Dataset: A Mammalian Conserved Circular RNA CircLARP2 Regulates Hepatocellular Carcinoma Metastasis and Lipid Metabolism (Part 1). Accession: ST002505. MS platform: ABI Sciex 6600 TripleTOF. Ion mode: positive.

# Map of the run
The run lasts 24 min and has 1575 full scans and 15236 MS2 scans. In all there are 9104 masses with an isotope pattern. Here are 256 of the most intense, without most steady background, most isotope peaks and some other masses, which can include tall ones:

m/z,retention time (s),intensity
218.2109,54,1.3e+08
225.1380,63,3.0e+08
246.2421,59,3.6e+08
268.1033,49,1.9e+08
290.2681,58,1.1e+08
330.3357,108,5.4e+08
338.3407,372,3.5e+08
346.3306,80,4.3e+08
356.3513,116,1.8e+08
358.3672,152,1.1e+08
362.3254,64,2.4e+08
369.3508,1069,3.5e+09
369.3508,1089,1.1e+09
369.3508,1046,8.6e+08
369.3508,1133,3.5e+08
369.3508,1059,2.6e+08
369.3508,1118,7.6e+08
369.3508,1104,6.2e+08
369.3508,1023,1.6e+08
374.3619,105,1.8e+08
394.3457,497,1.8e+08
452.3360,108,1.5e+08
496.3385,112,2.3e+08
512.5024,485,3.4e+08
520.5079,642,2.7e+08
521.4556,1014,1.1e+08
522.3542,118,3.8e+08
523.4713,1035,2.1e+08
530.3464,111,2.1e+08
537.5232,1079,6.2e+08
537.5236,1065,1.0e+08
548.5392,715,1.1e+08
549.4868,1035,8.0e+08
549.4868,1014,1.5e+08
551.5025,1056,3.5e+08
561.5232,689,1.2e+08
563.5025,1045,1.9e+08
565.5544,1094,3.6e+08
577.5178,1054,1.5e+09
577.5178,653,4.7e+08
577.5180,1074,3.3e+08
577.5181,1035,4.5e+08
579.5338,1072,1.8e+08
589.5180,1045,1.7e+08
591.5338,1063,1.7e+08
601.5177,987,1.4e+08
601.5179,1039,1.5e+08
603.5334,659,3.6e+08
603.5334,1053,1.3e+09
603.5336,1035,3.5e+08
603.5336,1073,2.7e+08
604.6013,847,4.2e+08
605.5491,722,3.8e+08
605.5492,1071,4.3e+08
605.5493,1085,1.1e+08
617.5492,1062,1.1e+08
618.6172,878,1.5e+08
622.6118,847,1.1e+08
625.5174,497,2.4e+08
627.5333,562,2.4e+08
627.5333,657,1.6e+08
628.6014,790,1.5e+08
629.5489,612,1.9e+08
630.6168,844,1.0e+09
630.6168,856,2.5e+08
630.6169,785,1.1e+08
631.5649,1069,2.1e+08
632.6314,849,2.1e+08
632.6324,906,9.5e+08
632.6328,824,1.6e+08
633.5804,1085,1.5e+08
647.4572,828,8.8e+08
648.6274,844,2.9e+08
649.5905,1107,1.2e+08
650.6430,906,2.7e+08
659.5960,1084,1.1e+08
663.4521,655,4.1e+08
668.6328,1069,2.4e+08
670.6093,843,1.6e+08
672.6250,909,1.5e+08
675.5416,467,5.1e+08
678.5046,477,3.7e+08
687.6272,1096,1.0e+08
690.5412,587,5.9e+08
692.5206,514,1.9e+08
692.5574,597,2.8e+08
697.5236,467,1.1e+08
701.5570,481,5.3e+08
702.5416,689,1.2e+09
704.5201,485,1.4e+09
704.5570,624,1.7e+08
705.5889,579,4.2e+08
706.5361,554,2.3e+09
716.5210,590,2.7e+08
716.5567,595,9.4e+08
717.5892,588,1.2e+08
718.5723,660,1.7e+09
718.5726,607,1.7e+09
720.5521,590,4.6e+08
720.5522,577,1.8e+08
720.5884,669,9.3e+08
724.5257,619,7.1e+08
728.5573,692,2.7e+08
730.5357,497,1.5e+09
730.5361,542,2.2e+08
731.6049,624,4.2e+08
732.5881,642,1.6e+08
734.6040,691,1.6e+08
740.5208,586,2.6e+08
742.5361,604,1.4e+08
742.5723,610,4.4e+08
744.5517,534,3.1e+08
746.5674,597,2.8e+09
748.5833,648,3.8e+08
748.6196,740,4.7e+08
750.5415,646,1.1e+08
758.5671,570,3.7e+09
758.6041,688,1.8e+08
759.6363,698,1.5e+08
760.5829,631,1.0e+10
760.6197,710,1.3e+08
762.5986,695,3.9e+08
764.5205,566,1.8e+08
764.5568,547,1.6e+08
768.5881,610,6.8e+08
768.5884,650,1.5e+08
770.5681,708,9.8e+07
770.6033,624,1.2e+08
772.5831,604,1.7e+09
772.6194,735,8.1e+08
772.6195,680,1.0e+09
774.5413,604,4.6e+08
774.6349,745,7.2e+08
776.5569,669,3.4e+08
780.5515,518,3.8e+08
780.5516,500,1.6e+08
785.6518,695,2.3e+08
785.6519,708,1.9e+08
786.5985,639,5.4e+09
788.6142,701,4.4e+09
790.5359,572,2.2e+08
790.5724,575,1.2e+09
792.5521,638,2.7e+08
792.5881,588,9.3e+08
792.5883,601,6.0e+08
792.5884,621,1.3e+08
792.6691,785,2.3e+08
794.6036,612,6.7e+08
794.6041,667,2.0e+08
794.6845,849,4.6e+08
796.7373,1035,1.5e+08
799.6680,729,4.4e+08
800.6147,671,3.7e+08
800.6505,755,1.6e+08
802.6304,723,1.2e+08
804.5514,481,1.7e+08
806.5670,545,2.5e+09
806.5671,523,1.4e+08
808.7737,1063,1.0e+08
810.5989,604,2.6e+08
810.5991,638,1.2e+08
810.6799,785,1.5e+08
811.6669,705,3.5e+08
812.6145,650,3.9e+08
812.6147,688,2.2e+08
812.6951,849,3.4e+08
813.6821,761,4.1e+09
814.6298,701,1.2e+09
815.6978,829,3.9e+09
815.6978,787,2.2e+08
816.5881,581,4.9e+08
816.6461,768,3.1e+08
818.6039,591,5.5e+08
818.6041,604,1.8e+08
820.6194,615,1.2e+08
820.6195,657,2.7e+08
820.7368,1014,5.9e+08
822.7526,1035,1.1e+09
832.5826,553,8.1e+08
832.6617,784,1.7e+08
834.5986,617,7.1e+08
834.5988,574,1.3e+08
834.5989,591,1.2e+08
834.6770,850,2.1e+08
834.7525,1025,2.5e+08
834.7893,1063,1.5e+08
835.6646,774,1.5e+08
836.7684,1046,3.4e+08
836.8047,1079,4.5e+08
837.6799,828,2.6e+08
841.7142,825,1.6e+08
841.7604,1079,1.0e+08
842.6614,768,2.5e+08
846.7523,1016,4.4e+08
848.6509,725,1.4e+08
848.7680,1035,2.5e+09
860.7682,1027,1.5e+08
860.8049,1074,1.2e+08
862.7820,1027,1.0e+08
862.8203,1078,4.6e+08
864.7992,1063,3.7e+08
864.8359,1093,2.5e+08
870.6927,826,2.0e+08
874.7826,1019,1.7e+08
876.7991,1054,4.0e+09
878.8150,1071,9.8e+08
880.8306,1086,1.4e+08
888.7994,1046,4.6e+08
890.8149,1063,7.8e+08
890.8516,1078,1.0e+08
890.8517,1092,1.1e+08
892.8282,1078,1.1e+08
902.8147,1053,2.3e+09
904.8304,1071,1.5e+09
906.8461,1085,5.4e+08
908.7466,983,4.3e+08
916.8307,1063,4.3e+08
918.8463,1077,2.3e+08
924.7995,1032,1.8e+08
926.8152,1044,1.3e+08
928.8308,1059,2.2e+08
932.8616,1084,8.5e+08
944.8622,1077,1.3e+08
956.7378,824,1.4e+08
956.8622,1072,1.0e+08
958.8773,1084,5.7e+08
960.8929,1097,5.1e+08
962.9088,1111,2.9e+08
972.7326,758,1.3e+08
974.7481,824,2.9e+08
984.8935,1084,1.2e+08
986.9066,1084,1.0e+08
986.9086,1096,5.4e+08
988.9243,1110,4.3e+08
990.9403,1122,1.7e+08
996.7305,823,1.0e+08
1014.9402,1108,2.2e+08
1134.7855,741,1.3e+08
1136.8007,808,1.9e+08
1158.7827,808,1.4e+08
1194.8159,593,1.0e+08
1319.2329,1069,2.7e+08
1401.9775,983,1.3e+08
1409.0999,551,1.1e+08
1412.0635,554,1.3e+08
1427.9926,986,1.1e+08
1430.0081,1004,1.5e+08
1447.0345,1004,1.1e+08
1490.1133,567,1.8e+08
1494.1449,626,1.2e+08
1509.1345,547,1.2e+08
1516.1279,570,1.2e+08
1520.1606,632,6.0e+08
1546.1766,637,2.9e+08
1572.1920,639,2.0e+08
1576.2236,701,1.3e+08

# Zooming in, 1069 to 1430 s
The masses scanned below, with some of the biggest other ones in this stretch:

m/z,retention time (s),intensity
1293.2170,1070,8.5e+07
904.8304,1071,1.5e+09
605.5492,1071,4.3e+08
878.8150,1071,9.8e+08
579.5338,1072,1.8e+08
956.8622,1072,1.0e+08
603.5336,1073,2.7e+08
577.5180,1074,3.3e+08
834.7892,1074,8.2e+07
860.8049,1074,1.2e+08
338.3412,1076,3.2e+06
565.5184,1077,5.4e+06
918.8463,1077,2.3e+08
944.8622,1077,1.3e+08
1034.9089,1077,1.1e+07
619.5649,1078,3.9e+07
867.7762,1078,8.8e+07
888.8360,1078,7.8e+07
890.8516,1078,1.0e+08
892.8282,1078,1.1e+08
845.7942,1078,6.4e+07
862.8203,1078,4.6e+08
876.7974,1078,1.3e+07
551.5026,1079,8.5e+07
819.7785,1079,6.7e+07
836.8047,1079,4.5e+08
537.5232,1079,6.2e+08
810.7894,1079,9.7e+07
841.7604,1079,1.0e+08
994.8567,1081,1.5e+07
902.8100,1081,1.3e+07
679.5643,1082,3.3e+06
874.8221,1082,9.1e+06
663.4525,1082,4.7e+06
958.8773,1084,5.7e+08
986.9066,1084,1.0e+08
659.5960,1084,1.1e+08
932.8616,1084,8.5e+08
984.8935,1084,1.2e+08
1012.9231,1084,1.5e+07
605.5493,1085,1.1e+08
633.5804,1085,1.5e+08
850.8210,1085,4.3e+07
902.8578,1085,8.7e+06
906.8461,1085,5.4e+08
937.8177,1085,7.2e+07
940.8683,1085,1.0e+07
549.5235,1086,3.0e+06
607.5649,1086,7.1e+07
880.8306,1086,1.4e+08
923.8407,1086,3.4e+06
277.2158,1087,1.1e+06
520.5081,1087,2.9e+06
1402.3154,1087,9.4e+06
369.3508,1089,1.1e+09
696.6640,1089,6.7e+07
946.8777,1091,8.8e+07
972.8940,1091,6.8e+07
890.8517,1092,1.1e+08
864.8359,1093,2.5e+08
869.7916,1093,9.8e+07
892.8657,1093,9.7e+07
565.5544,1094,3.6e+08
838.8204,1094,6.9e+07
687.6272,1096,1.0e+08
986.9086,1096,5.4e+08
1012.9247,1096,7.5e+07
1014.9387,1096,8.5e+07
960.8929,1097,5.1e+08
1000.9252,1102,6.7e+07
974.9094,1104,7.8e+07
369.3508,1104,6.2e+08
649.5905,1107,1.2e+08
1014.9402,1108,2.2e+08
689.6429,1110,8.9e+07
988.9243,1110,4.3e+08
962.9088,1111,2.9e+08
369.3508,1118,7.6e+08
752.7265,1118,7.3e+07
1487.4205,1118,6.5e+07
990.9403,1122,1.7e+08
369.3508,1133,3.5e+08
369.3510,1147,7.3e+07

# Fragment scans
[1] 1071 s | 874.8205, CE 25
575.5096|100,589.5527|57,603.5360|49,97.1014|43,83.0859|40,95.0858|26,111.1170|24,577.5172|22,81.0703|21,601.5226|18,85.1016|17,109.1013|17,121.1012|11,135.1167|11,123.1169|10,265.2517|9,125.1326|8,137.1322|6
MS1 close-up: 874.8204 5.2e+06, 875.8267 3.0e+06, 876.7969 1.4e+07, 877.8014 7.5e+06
Tentative composition C56H108NO5+. This scan alone may not settle the call.
Peak assignments: 603.5360: C39H71O4+ | 137.1322: C10H17+ | 135.1167: C10H15+ | 125.1326: C9H17+ | 123.1169: C9H15+ | 121.1012: C9H13+ | 111.1170: C8H15+ | 109.1013: C8H13+ | 97.1014: C7H13+ | 95.0858: C7H11+ | 85.1016: C6H13+ | 83.0859: C6H11+ | 81.0703: C6H9+

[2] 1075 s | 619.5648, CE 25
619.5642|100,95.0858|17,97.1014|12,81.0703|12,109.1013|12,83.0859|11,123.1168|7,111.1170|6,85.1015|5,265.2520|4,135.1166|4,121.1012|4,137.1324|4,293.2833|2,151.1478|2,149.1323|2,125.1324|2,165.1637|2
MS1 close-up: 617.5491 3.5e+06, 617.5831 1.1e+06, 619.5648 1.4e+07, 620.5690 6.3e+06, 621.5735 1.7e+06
The ion is C40H75O4+. Class: Glycerolipids.
Peak assignments: 619.5642: C40H75O4+ (precursor) | 293.2833: C20H37O+ | 265.2520: C18H33O+ | 165.1637: C12H21+ | 151.1478: C11H19+ | 149.1323: C11H17+ | 137.1324: C10H17+ | 135.1166: C10H15+ | 125.1324: C9H17+ | 123.1168: C9H15+ | 121.1012: C9H13+ | 111.1170: C8H15+ | 109.1013: C8H13+ | 97.1014: C7H13+ | 95.0858: C7H11+ | 85.1015: C6H13+ | 83.0859: C6H11+ | 81.0703: C6H9+

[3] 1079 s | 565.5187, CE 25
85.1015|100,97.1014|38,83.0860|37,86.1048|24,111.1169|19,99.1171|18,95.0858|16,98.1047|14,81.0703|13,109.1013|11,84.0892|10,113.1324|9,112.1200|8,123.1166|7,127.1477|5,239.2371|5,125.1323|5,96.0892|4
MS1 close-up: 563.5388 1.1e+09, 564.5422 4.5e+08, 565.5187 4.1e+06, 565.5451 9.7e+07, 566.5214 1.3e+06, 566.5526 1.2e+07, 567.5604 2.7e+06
Tentative composition C36H69O4+. The call may need more than this one scan. The spectrum may be mixed.
Peak assignments: 239.2371: C16H31O+ | 127.1477: C9H19+ | 125.1323: C9H17+ | 123.1166: C9H15+ | 113.1324: C8H17+ | 111.1169: C8H15+ | 109.1013: C8H13+ | 99.1171: C7H15+ | 97.1014: C7H13+ | 95.0858: C7H11+ | 85.1015: C6H13+ | 83.0860: C6H11+ | 81.0703: C6H9+

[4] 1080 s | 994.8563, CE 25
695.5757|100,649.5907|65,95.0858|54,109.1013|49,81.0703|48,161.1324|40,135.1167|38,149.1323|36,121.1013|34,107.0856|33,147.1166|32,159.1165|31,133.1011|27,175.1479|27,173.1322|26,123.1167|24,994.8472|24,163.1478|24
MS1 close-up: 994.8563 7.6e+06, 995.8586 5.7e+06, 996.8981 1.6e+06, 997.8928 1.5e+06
Small ions: 173.1322 C13H17+, 163.1478 C12H19+, 161.1324 C12H17+, 159.1165 C12H15+, 149.1323 C11H17+, 147.1166 C11H15+, 135.1167 C10H15+, 133.1011 C10H13+, 123.1167 C9H15+, 121.1013 C9H13+, 109.1013 C8H13+, 107.0856 C8H11+, 95.0858 C7H11+, 81.0703 C6H9+. No confident formula. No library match.

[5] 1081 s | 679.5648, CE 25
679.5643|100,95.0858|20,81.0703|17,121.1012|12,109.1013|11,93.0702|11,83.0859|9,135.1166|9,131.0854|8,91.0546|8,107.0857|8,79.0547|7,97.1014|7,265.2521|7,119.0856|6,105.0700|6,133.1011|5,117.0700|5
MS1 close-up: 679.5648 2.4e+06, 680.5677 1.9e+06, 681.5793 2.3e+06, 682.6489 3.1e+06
C45H75O4+; most likely C45H76O5 as [M+H-H2O]+. No structure assigned.
Peak assignments: 679.5643: C45H75O4+ (precursor) | 265.2521: C18H33O+ | 135.1166: C10H15+ | 133.1011: C10H13+ | 131.0854: C10H11+ | 121.1012: C9H13+ | 119.0856: C9H11+ | 117.0700: C9H9+ | 109.1013: C8H13+ | 107.0857: C8H11+ | 105.0700: C8H9+ | 97.1014: C7H13+ | 95.0858: C7H11+ | 93.0702: C7H9+ | 91.0546: C7H7+ | 83.0859: C6H11+ | 81.0703: C6H9+ | 79.0547: C6H7+

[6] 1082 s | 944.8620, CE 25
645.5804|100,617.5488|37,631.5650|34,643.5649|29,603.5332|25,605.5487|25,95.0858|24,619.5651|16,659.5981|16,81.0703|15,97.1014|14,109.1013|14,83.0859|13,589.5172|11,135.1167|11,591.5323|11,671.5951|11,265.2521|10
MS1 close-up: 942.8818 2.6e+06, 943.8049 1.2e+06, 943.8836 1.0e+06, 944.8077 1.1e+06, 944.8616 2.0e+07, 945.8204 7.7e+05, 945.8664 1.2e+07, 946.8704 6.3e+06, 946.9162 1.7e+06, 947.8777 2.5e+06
[M+NH4]+ of TG 57:3, C60H110O6 (rule-based lipid annotation).
Peak assignments: 659.5981: C43H79O4+ | 645.5804: C42H77O4+ | 643.5649: C42H75O4+ | 631.5650: C41H75O4+ | 619.5651: C40H75O4+ | 265.2521: C18H33O+ | 135.1167: C10H15+ | 109.1013: C8H13+ | 97.1014: C7H13+ | 95.0858: C7H11+ | 83.0859: C6H11+ | 81.0703: C6H9+

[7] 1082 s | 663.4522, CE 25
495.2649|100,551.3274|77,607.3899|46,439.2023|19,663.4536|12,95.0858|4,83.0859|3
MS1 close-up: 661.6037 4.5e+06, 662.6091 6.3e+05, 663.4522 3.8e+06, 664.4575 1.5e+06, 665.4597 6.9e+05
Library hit: Tris(2,4-di-tert-butylphenyl)phosphate; C42H63O4P; [M+H]+; CC(C)(C)c1ccc(OP(=O)(Oc2ccc(C(C)(C)C)cc2C(C)(C)C)Oc2ccc(C(C)(C)C)cc2C(C)(C)C)c(C(C)(C)C)c1. Stereochemistry is not determined. Class: Organic acids and derivatives / Organic phosphoric acids and derivatives.
Peak assignments: 663.4536: C42H64O4P+ (precursor) | 607.3899: C38H56O4P+ | 551.3274: C34H48O4P+ | 495.2649: C30H40O4P+ | 439.2023: C26H32O4P+

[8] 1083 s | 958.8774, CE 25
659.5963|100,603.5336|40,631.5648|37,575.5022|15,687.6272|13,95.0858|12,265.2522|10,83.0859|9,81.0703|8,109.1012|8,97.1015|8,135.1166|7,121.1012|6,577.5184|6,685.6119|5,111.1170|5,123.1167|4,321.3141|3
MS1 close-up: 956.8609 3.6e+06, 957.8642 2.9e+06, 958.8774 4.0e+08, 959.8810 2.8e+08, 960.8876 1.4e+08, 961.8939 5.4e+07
triacylglycerol; TG 58:3; C61H112O6; [M+NH4]+. Only the total of carbons and double bonds is known.
Peak assignments: 687.6272: C45H83O4+ | 685.6119: C45H81O4+ | 659.5963: C43H79O4+ | 631.5648: C41H75O4+ | 603.5336: C39H71O4+ | 577.5184: C37H69O4+ | 575.5022: C37H67O4+ | 265.2522: C18H33O+ | 135.1166: C10H15+ | 121.1012: C9H13+ | 111.1170: C8H15+ | 109.1012: C8H13+ | 97.1015: C7H13+ | 95.0858: C7H11+ | 83.0859: C6H11+ | 81.0703: C6H9+

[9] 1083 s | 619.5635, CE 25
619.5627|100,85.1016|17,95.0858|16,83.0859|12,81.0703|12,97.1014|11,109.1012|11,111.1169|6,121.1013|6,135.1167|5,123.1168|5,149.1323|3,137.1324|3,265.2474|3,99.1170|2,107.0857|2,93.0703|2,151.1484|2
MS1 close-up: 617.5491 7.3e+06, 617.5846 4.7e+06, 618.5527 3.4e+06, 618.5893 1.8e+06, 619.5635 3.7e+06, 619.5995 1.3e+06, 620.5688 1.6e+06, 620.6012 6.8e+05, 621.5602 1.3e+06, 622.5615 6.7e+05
Appears at about the same time as scan 6, which has this ion among its fragments, so it may be a piece broken off in the ion source. Going by this scan only: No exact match. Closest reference: DG 34:1 ([M+H-H2O]+ 577.5190), shifted by +42.0470 (+C3H6). Ion formula C40H75O4+. Reads as C3H6 more (longer chain). The formula is firmer than the structure.
Peak assignments: 619.5627: C40H75O4+ (precursor) | 151.1484: C11H19+ | 149.1323: C11H17+ | 137.1324: C10H17+ | 135.1167: C10H15+ | 123.1168: C9H15+ | 121.1013: C9H13+ | 111.1169: C8H15+ | 109.1012: C8H13+ | 107.0857: C8H11+ | 99.1170: C7H15+ | 97.1014: C7H13+ | 95.0858: C7H11+ | 93.0703: C7H9+ | 85.1016: C6H13+ | 83.0859: C6H11+ | 81.0703: C6H9+

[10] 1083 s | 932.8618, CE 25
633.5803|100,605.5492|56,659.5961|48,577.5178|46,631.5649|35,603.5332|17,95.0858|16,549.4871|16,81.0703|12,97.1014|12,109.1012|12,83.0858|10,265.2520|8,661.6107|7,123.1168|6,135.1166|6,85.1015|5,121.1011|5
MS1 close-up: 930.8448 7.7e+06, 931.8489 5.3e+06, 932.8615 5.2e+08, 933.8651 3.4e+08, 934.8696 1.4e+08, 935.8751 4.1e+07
[M+NH4]+ of TG 56:2, C59H110O6 (rule-based lipid annotation).
Peak assignments: 659.5961: C43H79O4+ | 633.5803: C41H77O4+ | 631.5649: C41H75O4+ | 605.5492: C39H73O4+ | 577.5178: C37H69O4+ | 549.4871: C35H65O4+ | 265.2520: C18H33O+ | 135.1166: C10H15+ | 123.1168: C9H15+ | 121.1011: C9H13+ | 109.1012: C8H13+ | 97.1014: C7H13+ | 95.0858: C7H11+ | 85.1015: C6H13+ | 83.0858: C6H11+ | 81.0703: C6H9+

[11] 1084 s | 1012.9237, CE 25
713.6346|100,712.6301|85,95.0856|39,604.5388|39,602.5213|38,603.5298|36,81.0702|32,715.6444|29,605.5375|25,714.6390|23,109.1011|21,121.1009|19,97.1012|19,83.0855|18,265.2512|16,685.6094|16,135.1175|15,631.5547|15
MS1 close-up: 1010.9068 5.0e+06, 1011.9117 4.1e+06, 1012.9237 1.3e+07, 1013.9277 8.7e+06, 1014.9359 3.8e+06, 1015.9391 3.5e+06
The ion is C65H122NO6+.
Peak assignments: 713.6346: C46H83NO4+• | 631.5547: C40H73NO4+• | 605.5375: C38H71NO4+• | 135.1175: C10H15+ | 121.1009: C9H13+ | 109.1011: C8H13+ | 97.1012: C7H13+ | 95.0856: C7H11+ | 83.0855: C6H11+ | 81.0702: C6H9+

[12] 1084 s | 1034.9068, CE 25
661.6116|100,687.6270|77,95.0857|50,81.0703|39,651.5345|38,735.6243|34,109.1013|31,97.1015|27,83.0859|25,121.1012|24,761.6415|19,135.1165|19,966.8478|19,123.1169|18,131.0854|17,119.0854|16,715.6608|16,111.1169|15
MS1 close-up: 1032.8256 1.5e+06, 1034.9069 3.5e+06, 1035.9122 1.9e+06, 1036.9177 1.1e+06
C67H120NO6+; most likely C67H116O6 as [M+NH4]+. No structure assigned. Class: Glycerolipids.
Peak assignments: 966.8478: C62H112NO6+ | 715.6608: C47H87O4+ | 687.6270: C45H83O4+ | 661.6116: C43H81O4+ | 651.5345: C43H71O4+ | 135.1165: C10H15+ | 131.0854: C10H11+ | 123.1169: C9H15+ | 121.1012: C9H13+ | 119.0854: C9H11+ | 111.1169: C8H15+ | 109.1013: C8H13+ | 97.1015: C7H13+ | 95.0857: C7H11+ | 83.0859: C6H11+ | 81.0703: C6H9+

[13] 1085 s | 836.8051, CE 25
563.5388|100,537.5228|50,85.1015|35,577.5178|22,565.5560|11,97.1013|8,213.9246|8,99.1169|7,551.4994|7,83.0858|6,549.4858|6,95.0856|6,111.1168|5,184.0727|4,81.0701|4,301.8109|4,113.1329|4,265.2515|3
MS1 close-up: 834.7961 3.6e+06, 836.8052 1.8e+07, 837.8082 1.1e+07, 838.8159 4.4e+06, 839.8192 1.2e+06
C53H106NO5+; most likely C53H102O5 as [M+NH4]+. No structure assigned. Class: Glycerolipids.
Peak assignments: 565.5560: C37H73O3+ | 563.5388: C37H71O3+ | 111.1168: C8H15+ | 99.1169: C7H15+ | 97.1013: C7H13+ | 95.0856: C7H11+ | 85.1015: C6H13+ | 83.0858: C6H11+ | 81.0701: C6H9+

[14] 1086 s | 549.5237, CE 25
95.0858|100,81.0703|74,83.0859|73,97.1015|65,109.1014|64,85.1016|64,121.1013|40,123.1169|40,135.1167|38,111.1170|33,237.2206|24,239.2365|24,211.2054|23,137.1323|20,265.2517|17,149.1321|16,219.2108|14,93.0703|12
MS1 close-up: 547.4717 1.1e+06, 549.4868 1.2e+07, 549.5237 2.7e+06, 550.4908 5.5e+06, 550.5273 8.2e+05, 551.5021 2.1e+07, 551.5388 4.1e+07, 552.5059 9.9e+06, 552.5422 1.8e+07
Tentative formulas, best first: C36H69O3+ 0.89. Assuming C36H69O3+: peaks explained: 239.2365 C16H31O+, 237.2206 C16H29O+, 219.2108 C16H27+, 211.2054 C14H27O+, 149.1321 C11H17+, 137.1323 C10H17+, 135.1167 C10H15+, 123.1169 C9H15+, 121.1013 C9H13+, 111.1170 C8H15+, 109.1014 C8H13+, 97.1015 C7H13+, 95.0858 C7H11+, 93.0703 C7H9+, 85.1016 C6H13+, 83.0859 C6H11+, 81.0703 C6H9+. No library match. The spectrum may be mixed.

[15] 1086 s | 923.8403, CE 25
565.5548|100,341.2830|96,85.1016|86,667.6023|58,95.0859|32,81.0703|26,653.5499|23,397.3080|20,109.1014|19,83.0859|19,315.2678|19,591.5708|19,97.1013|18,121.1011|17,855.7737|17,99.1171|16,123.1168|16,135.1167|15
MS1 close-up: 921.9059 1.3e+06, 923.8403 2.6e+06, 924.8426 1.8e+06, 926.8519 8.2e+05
Tentative composition C61H111O5+. This ion alone may not settle the call.
Peak assignments: 667.6023: C45H79O3+ | 653.5499: C43H73O4+ | 591.5708: C39H75O3+ | 565.5548: C37H73O3+ | 315.2678: C22H35O+ | 135.1167: C10H15+ | 123.1168: C9H15+ | 121.1011: C9H13+ | 109.1014: C8H13+ | 99.1171: C7H15+ | 97.1013: C7H13+ | 95.0859: C7H11+ | 85.1016: C6H13+ | 83.0859: C6H11+ | 81.0703: C6H9+

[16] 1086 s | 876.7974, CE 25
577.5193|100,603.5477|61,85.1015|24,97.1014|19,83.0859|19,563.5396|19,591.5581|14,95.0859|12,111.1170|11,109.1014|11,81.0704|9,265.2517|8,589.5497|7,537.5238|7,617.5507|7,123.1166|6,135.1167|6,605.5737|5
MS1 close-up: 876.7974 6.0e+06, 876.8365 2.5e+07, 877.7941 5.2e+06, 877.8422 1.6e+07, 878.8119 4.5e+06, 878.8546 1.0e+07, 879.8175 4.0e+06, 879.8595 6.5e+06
Tentative composition C55H106NO6+. The spectrum may be mixed.
Peak assignments: 617.5507: C40H73O4+ | 577.5193: C37H69O4+ | 563.5396: C37H71O3+ | 537.5238: C35H69O3+ | 135.1167: C10H15+ | 123.1166: C9H15+ | 111.1170: C8H15+ | 109.1014: C8H13+ | 97.1014: C7H13+ | 95.0859: C7H11+ | 85.1015: C6H13+ | 83.0859: C6H11+ | 81.0704: C6H9+

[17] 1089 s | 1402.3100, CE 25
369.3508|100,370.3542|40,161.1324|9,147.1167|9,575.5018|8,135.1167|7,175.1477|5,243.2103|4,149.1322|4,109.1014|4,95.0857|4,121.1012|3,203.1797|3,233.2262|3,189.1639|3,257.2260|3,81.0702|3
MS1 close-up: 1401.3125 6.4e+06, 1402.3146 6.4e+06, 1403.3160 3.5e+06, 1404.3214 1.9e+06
Small ions: 161.1324 C12H17+, 147.1167 C11H15+, 135.1167 C10H15+. No confident formula. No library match.

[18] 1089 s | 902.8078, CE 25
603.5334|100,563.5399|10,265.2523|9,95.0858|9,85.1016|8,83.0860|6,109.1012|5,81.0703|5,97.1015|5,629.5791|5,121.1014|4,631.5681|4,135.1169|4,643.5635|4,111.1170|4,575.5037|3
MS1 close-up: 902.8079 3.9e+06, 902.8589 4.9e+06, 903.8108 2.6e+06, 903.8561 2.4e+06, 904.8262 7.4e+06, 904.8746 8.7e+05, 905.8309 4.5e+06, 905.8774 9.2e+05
Small ions: 109.1012 C8H13+, 97.1015 C7H13+, 95.0858 C7H11+, 85.1016 C6H13+, 83.0860 C6H11+, 81.0703 C6H9+. No confident formula. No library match. The spectrum may be mixed.

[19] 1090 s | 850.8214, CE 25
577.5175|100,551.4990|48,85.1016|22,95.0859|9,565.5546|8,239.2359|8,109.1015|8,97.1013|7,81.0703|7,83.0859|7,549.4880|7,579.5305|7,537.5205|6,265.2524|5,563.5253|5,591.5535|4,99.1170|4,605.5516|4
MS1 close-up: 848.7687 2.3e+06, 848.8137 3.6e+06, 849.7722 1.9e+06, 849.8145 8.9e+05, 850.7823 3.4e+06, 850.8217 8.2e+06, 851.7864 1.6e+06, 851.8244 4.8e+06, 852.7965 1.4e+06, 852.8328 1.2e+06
Tentative composition C54H108NO5+. Some main peaks are unassigned, so the spectrum may be mixed.

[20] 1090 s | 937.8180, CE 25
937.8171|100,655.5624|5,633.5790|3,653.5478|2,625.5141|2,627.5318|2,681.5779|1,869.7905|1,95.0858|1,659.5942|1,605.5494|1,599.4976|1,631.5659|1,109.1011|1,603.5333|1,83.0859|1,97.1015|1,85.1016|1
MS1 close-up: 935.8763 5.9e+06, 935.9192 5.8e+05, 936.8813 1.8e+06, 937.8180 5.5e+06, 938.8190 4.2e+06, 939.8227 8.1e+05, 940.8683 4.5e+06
Elutes with scan 10, and together they fit one molecule, C59H110O6, as [M+NH4]+ there and [M+Na]+ here. That would make the ion C59H110NaO6+.
Peak assignments: 937.8171: C59H110NaO6+ (precursor) | 681.5779: C43H78NaO4+ | 659.5942: C41H80NaO4+ | 655.5624: C41H76NaO4+ | 653.5478: C41H74NaO4+ | 633.5790: C39H78NaO4+ | 627.5318: C39H72NaO4+ | 109.1011: C8H13+ | 97.1015: C7H13+ | 95.0858: C7H11+ | 85.1016: C6H13+ | 83.0859: C6H11+

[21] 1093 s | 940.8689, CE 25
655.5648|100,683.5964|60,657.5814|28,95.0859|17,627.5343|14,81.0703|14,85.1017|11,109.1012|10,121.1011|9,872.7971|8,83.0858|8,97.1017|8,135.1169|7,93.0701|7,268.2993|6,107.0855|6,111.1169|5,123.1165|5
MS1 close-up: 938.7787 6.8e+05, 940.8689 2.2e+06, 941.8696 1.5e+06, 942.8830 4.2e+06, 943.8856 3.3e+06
C61H114NO5+; most likely C61H110O5 as [M+NH4]+. No structure assigned. Class: Glycerolipids. This scan alone may not settle the call.
Peak assignments: 683.5964: C45H79O4+ | 657.5814: C43H77O4+ | 655.5648: C43H75O4+ | 627.5343: C41H71O4+ | 268.2993: C18H38N+ | 135.1169: C10H15+ | 123.1165: C9H15+ | 121.1011: C9H13+ | 111.1169: C8H15+ | 109.1012: C8H13+ | 107.0855: C8H11+ | 97.1017: C7H13+ | 95.0859: C7H11+ | 93.0701: C7H9+ | 85.1017: C6H13+ | 83.0858: C6H11+ | 81.0703: C6H9+

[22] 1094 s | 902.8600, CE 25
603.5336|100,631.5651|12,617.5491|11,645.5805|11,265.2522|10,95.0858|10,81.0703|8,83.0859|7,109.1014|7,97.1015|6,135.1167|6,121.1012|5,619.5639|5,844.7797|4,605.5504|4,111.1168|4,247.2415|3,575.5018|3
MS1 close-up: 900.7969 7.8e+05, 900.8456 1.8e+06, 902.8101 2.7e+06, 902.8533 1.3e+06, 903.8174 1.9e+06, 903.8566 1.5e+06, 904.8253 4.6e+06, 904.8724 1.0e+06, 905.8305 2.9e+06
Tentative composition C59H113O5+. The spectrum may be mixed.

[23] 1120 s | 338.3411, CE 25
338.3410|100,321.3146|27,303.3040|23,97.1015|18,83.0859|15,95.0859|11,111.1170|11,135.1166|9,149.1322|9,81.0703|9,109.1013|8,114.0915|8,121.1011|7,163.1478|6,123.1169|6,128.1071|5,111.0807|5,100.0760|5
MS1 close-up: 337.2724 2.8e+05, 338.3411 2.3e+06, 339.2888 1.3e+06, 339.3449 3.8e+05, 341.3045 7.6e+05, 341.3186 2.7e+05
C22H44NO+; most likely C22H43NO as [M+H]+. No structure assigned. Class: Fatty Acyls.
Peak assignments: 338.3410: C22H44NO+ (precursor) | 321.3146: C22H41O+ | 303.3040: C22H39+ | 163.1478: C12H19+ | 149.1322: C11H17+ | 135.1166: C10H15+ | 128.1071: C7H14NO+ | 123.1169: C9H15+ | 121.1011: C9H13+ | 114.0915: C6H12NO+ | 111.1170: C8H15+ | 111.0807: C7H11O+ | 109.1013: C8H13+ | 100.0760: C5H10NO+ | 97.1015: C7H13+ | 95.0859: C7H11+ | 83.0859: C6H11+ | 81.0703: C6H9+

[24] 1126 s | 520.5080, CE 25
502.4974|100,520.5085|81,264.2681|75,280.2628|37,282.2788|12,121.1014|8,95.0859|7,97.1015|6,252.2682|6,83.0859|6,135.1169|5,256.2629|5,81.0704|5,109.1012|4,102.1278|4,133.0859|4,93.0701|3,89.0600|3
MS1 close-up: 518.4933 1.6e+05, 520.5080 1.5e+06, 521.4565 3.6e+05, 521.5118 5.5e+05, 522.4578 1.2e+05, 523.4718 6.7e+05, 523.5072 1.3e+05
ceramide; Cer 18:1;O2/16:0; C34H67NO3; [M+H-H2O]+.
Peak assignments: 520.5085: C34H66NO2+ (precursor) | 502.4974: C34H64NO+ | 282.2788: C18H36NO+ | 280.2628: C18H34NO+ | 264.2681: C18H34N+ | 256.2629: C16H34NO+ | 252.2682: C17H34N+ | 135.1169: C10H15+ | 121.1014: C9H13+ | 109.1012: C8H13+ | 97.1015: C7H13+ | 95.0859: C7H11+ | 83.0859: C6H11+ | 81.0704: C6H9+

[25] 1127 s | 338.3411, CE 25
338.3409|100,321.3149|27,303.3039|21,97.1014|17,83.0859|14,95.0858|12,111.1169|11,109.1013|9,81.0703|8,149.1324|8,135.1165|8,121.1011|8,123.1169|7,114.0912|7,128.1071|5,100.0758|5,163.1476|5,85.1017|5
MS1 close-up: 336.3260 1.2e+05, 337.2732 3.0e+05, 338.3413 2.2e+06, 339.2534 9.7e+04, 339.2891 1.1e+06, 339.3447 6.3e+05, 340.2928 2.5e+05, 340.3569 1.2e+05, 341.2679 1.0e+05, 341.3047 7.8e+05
C22H44NO+; most likely C22H43NO as [M+H]+. No structure assigned. Class: Fatty Acyls.
Peak assignments: 338.3409: C22H44NO+ (precursor) | 321.3149: C22H41O+ | 303.3039: C22H39+ | 163.1476: C12H19+ | 149.1324: C11H17+ | 135.1165: C10H15+ | 128.1071: C7H14NO+ | 123.1169: C9H15+ | 121.1011: C9H13+ | 114.0912: C6H12NO+ | 111.1169: C8H15+ | 109.1013: C8H13+ | 100.0758: C5H10NO+ | 97.1014: C7H13+ | 95.0858: C7H11+ | 85.1017: C6H13+ | 83.0859: C6H11+ | 81.0703: C6H9+

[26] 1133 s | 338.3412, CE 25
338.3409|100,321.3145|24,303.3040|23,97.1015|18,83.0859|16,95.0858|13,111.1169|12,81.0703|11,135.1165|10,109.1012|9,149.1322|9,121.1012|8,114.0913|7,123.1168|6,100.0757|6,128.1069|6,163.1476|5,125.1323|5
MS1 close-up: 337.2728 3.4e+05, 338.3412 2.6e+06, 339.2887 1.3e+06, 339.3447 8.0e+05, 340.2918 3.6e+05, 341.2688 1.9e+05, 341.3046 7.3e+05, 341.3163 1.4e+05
C22H44NO+; most likely C22H43NO as [M+H]+. No structure assigned. Class: Fatty Acyls.
Peak assignments: 338.3409: C22H44NO+ (precursor) | 321.3145: C22H41O+ | 303.3040: C22H39+ | 163.1476: C12H19+ | 149.1322: C11H17+ | 135.1165: C10H15+ | 128.1069: C7H14NO+ | 125.1323: C9H17+ | 123.1168: C9H15+ | 121.1012: C9H13+ | 114.0913: C6H12NO+ | 111.1169: C8H15+ | 109.1012: C8H13+ | 100.0757: C5H10NO+ | 97.1015: C7H13+ | 95.0858: C7H11+ | 83.0859: C6H11+ | 81.0703: C6H9+

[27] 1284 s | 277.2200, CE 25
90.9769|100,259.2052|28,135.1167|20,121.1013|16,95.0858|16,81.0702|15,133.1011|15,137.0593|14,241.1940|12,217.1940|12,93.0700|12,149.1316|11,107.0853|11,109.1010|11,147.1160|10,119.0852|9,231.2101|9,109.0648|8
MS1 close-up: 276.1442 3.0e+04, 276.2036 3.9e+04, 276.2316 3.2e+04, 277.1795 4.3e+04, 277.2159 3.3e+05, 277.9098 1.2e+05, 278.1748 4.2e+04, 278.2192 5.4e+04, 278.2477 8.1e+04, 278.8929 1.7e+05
No confident formula. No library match.

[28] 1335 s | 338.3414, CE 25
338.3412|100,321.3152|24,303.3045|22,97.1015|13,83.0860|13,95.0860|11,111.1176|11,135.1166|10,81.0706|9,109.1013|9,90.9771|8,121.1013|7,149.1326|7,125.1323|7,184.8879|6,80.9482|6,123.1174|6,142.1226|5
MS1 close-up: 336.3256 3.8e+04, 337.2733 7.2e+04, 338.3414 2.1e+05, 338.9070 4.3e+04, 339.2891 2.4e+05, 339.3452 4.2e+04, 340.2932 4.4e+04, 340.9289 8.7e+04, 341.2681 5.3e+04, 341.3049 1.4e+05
Lipid FA 22:1 amide (C22H43NO, [M+H]+); chains and positions are not fixed.
Peak assignments: 338.3412: C22H44NO+ (precursor) | 321.3152: C22H41O+ | 303.3045: C22H39+ | 149.1326: C11H17+ | 142.1226: C8H16NO+ | 135.1166: C10H15+ | 125.1323: C9H17+ | 123.1174: C9H15+ | 121.1013: C9H13+ | 111.1176: C8H15+ | 109.1013: C8H13+ | 97.1015: C7H13+ | 95.0860: C7H11+ | 83.0860: C6H11+ | 81.0706: C6H9+

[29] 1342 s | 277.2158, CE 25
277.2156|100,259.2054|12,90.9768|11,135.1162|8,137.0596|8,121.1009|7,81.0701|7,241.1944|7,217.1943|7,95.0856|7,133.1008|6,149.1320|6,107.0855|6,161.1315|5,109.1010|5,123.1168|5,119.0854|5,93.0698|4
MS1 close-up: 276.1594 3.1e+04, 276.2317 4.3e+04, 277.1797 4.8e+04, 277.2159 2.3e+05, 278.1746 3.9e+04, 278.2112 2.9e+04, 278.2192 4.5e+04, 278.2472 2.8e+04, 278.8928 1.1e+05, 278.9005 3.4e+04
The ion is C18H29O2+.
Peak assignments: 277.2156: C18H29O2+ (precursor) | 259.2054: C18H27O+ | 241.1944: C18H25+ | 217.1943: C16H25+ | 149.1320: C11H17+ | 137.0596: C8H9O2+ | 135.1162: C10H15+ | 133.1008: C10H13+ | 123.1168: C9H15+ | 121.1009: C9H13+ | 119.0854: C9H11+ | 109.1010: C8H13+ | 107.0855: C8H11+ | 95.0856: C7H11+ | 93.0698: C7H9+ | 81.0701: C6H9+

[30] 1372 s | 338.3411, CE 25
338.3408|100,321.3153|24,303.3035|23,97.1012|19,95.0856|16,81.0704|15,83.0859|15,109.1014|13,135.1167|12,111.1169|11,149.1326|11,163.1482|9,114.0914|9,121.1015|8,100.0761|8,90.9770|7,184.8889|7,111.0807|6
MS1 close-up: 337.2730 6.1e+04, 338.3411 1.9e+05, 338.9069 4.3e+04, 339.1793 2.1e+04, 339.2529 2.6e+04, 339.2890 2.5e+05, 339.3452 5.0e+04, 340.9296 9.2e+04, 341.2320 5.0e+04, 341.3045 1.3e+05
Lipid FA 22:1 amide (C22H43NO, [M+H]+); chains and positions are not fixed.
Peak assignments: 338.3408: C22H44NO+ (precursor) | 321.3153: C22H41O+ | 163.1482: C12H19+ | 149.1326: C11H17+ | 135.1167: C10H15+ | 121.1015: C9H13+ | 114.0914: C6H12NO+ | 111.1169: C8H15+ | 111.0807: C7H11O+ | 109.1014: C8H13+ | 100.0761: C5H10NO+ | 97.1012: C7H13+ | 95.0856: C7H11+ | 83.0859: C6H11+ | 81.0704: C6H9+

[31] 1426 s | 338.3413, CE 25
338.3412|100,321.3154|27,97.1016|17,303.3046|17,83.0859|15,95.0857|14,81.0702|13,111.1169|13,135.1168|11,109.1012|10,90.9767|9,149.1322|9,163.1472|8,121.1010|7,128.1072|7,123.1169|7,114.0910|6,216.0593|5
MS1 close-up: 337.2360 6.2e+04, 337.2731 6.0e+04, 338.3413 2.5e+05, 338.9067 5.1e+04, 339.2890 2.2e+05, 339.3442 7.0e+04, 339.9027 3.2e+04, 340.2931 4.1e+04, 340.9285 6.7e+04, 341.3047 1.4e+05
Lipid FA 22:1 amide (C22H43NO, [M+H]+); chains and positions are not fixed.
Peak assignments: 338.3412: C22H44NO+ (precursor) | 321.3154: C22H41O+ | 303.3046: C22H39+ | 149.1322: C11H17+ | 135.1168: C10H15+ | 128.1072: C7H14NO+ | 123.1169: C9H15+ | 121.1010: C9H13+ | 114.0910: C6H12NO+ | 111.1169: C8H15+ | 109.1012: C8H13+ | 97.1016: C7H13+ | 95.0857: C7H11+ | 83.0859: C6H11+ | 81.0702: C6H9+

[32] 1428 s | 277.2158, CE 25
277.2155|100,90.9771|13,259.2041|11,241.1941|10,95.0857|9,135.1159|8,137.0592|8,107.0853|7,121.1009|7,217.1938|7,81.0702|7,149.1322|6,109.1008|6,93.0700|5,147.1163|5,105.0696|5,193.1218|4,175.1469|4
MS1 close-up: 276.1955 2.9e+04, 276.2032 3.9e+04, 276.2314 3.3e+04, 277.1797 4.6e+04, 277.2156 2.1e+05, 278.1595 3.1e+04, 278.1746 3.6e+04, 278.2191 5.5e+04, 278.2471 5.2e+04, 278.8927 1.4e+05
The ion is C18H29O2+.
Peak assignments: 277.2155: C18H29O2+ (precursor) | 193.1218: C12H17O2+ | 149.1322: C11H17+ | 147.1163: C11H15+ | 137.0592: C8H9O2+ | 121.1009: C9H13+ | 109.1008: C8H13+ | 107.0853: C8H11+ | 105.0696: C8H9+ | 95.0857: C7H11+ | 93.0700: C7H9+ | 81.0702: C6H9+

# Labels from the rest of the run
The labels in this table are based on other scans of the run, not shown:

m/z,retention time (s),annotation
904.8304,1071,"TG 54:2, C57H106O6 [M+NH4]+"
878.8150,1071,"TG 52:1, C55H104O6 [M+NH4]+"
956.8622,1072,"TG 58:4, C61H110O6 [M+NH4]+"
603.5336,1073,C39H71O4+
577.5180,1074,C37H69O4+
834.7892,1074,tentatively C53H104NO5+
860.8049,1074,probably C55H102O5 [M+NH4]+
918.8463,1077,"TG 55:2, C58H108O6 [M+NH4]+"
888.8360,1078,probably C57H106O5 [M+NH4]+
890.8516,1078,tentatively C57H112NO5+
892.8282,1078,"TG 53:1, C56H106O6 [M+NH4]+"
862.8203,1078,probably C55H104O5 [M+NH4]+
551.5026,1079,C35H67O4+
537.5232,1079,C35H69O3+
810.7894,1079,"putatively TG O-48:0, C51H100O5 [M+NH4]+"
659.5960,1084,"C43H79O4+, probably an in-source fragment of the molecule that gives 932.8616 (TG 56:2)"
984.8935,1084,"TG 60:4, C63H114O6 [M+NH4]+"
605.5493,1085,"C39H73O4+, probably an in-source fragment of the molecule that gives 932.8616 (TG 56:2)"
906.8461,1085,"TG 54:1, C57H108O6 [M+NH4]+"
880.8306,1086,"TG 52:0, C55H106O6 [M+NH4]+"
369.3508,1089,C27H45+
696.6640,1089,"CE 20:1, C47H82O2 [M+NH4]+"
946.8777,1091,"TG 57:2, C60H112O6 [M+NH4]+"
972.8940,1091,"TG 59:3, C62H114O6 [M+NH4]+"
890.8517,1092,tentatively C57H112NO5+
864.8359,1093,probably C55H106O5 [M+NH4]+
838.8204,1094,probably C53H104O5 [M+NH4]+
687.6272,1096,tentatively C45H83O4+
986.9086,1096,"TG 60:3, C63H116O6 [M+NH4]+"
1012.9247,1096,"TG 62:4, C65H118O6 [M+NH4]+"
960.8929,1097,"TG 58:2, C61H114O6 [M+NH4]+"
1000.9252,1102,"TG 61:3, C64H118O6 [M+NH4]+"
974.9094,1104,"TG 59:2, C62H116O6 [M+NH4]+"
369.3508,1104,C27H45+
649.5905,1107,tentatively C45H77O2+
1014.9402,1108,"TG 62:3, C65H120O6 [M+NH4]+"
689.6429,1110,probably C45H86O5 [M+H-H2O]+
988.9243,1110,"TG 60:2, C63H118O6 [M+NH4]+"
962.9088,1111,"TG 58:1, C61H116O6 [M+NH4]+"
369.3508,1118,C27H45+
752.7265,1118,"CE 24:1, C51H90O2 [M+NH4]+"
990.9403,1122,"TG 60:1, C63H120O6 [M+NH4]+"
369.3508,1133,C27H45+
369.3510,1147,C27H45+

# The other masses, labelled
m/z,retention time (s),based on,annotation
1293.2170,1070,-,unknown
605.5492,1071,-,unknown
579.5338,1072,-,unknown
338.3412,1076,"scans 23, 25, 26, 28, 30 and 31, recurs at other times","FA 22:1 amide, C22H43NO [M+H]+, usually a lab contaminant (perhaps background, or a peak's tail)"
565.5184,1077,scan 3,tentatively C36H69O4+ (the spectrum may be mixed)
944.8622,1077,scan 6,"TG 57:3, C60H110O6 [M+NH4]+"
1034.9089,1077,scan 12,probably C67H116O6 [M+NH4]+
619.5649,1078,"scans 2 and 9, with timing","C40H75O4+, probably an in-source fragment of the molecule that gives 944.8622 (TG 57:3)"
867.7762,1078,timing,probably [M+Na]+ of the molecule that gives 862.8203 (C55H104O5)
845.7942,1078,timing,probably [M+H]+ of the molecule that gives 862.8203 (C55H104O5)
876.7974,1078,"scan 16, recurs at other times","tentatively C55H106NO6+ (the spectrum may be mixed) (perhaps background, or a peak's tail)"
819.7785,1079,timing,probably [M+H]+ of the molecule that gives 836.8047 (C53H102O5)
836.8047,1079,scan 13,probably C53H102O5 [M+NH4]+
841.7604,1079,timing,probably [M+Na]+ of the molecule that gives 836.8047 (C53H102O5)
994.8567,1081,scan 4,unknown
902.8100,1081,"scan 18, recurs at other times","unknown (perhaps background, or a peak's tail)"
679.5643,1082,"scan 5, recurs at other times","probably C45H76O5 [M+H-H2O]+ (perhaps background, or a peak's tail)"
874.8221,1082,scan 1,tentatively C56H108NO5+
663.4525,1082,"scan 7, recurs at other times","putatively Tris(2,4-di-tert-butylphenyl)phosphate, C42H63O4P [M+H]+, usually a lab contaminant (perhaps background, or a peak's tail)"
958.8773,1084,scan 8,"TG 58:3, C61H112O6 [M+NH4]+"
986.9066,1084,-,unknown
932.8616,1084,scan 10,"TG 56:2, C59H110O6 [M+NH4]+"
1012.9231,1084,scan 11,C65H122NO6+
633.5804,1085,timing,probably an in-source fragment of the molecule that gives 932.8616 (TG 56:2)
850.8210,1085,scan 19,tentatively C54H108NO5+ (the spectrum may be mixed)
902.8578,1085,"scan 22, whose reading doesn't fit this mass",unknown
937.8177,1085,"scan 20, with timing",probably [M+Na]+ of the molecule that gives 932.8616 (TG 56:2)
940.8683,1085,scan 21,probably C61H110O5 [M+NH4]+
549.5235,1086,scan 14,unknown
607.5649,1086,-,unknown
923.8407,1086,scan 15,tentatively C61H111O5+
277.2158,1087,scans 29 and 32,C18H29O2+
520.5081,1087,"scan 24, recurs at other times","Cer 18:1;O2/16:0, C34H67NO3 [M+H-H2O]+ (perhaps background, or a peak's tail)"
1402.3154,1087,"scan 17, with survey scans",probably an isotope peak of 1401.3114
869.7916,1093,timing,probably [M+Na]+ of the molecule that gives 864.8359 (C55H106O5)
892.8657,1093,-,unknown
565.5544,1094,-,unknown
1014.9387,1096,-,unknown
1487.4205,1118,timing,probably [2M+NH4]+ of the molecule that gives 752.7265 (CE 24:1)

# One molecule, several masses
- At 1077 s, 2 masses probably come from one molecule, TG 57:3 (C60H110O6): 944.8622 [M+NH4]+ and 619.5649 fragment.
- At 1078 s, 3 masses probably come from one molecule, C55H104O5: 862.8203 [M+NH4]+, 845.7942 [M+H]+ and 867.7762 [M+Na]+.
- At 1079 s, 3 masses probably come from one molecule, C53H102O5: 836.8047 [M+NH4]+, 819.7785 [M+H]+ and 841.7604 [M+Na]+.
- At 1084 s, 5 masses probably come from one molecule, TG 56:2 (C59H110O6): 932.8616 [M+NH4]+, 937.8177 [M+Na]+, 605.5493 fragment, 633.5804 fragment and 659.5960 fragment.
- At 1093 s, 2 masses probably come from one molecule, C55H106O5: 864.8359 [M+NH4]+ and 869.7916 [M+Na]+.
- At 1118 s, 2 masses probably come from one molecule, CE 24:1 (C51H90O2): 752.7265 [M+NH4]+ and 1487.4205 [2M+NH4]+.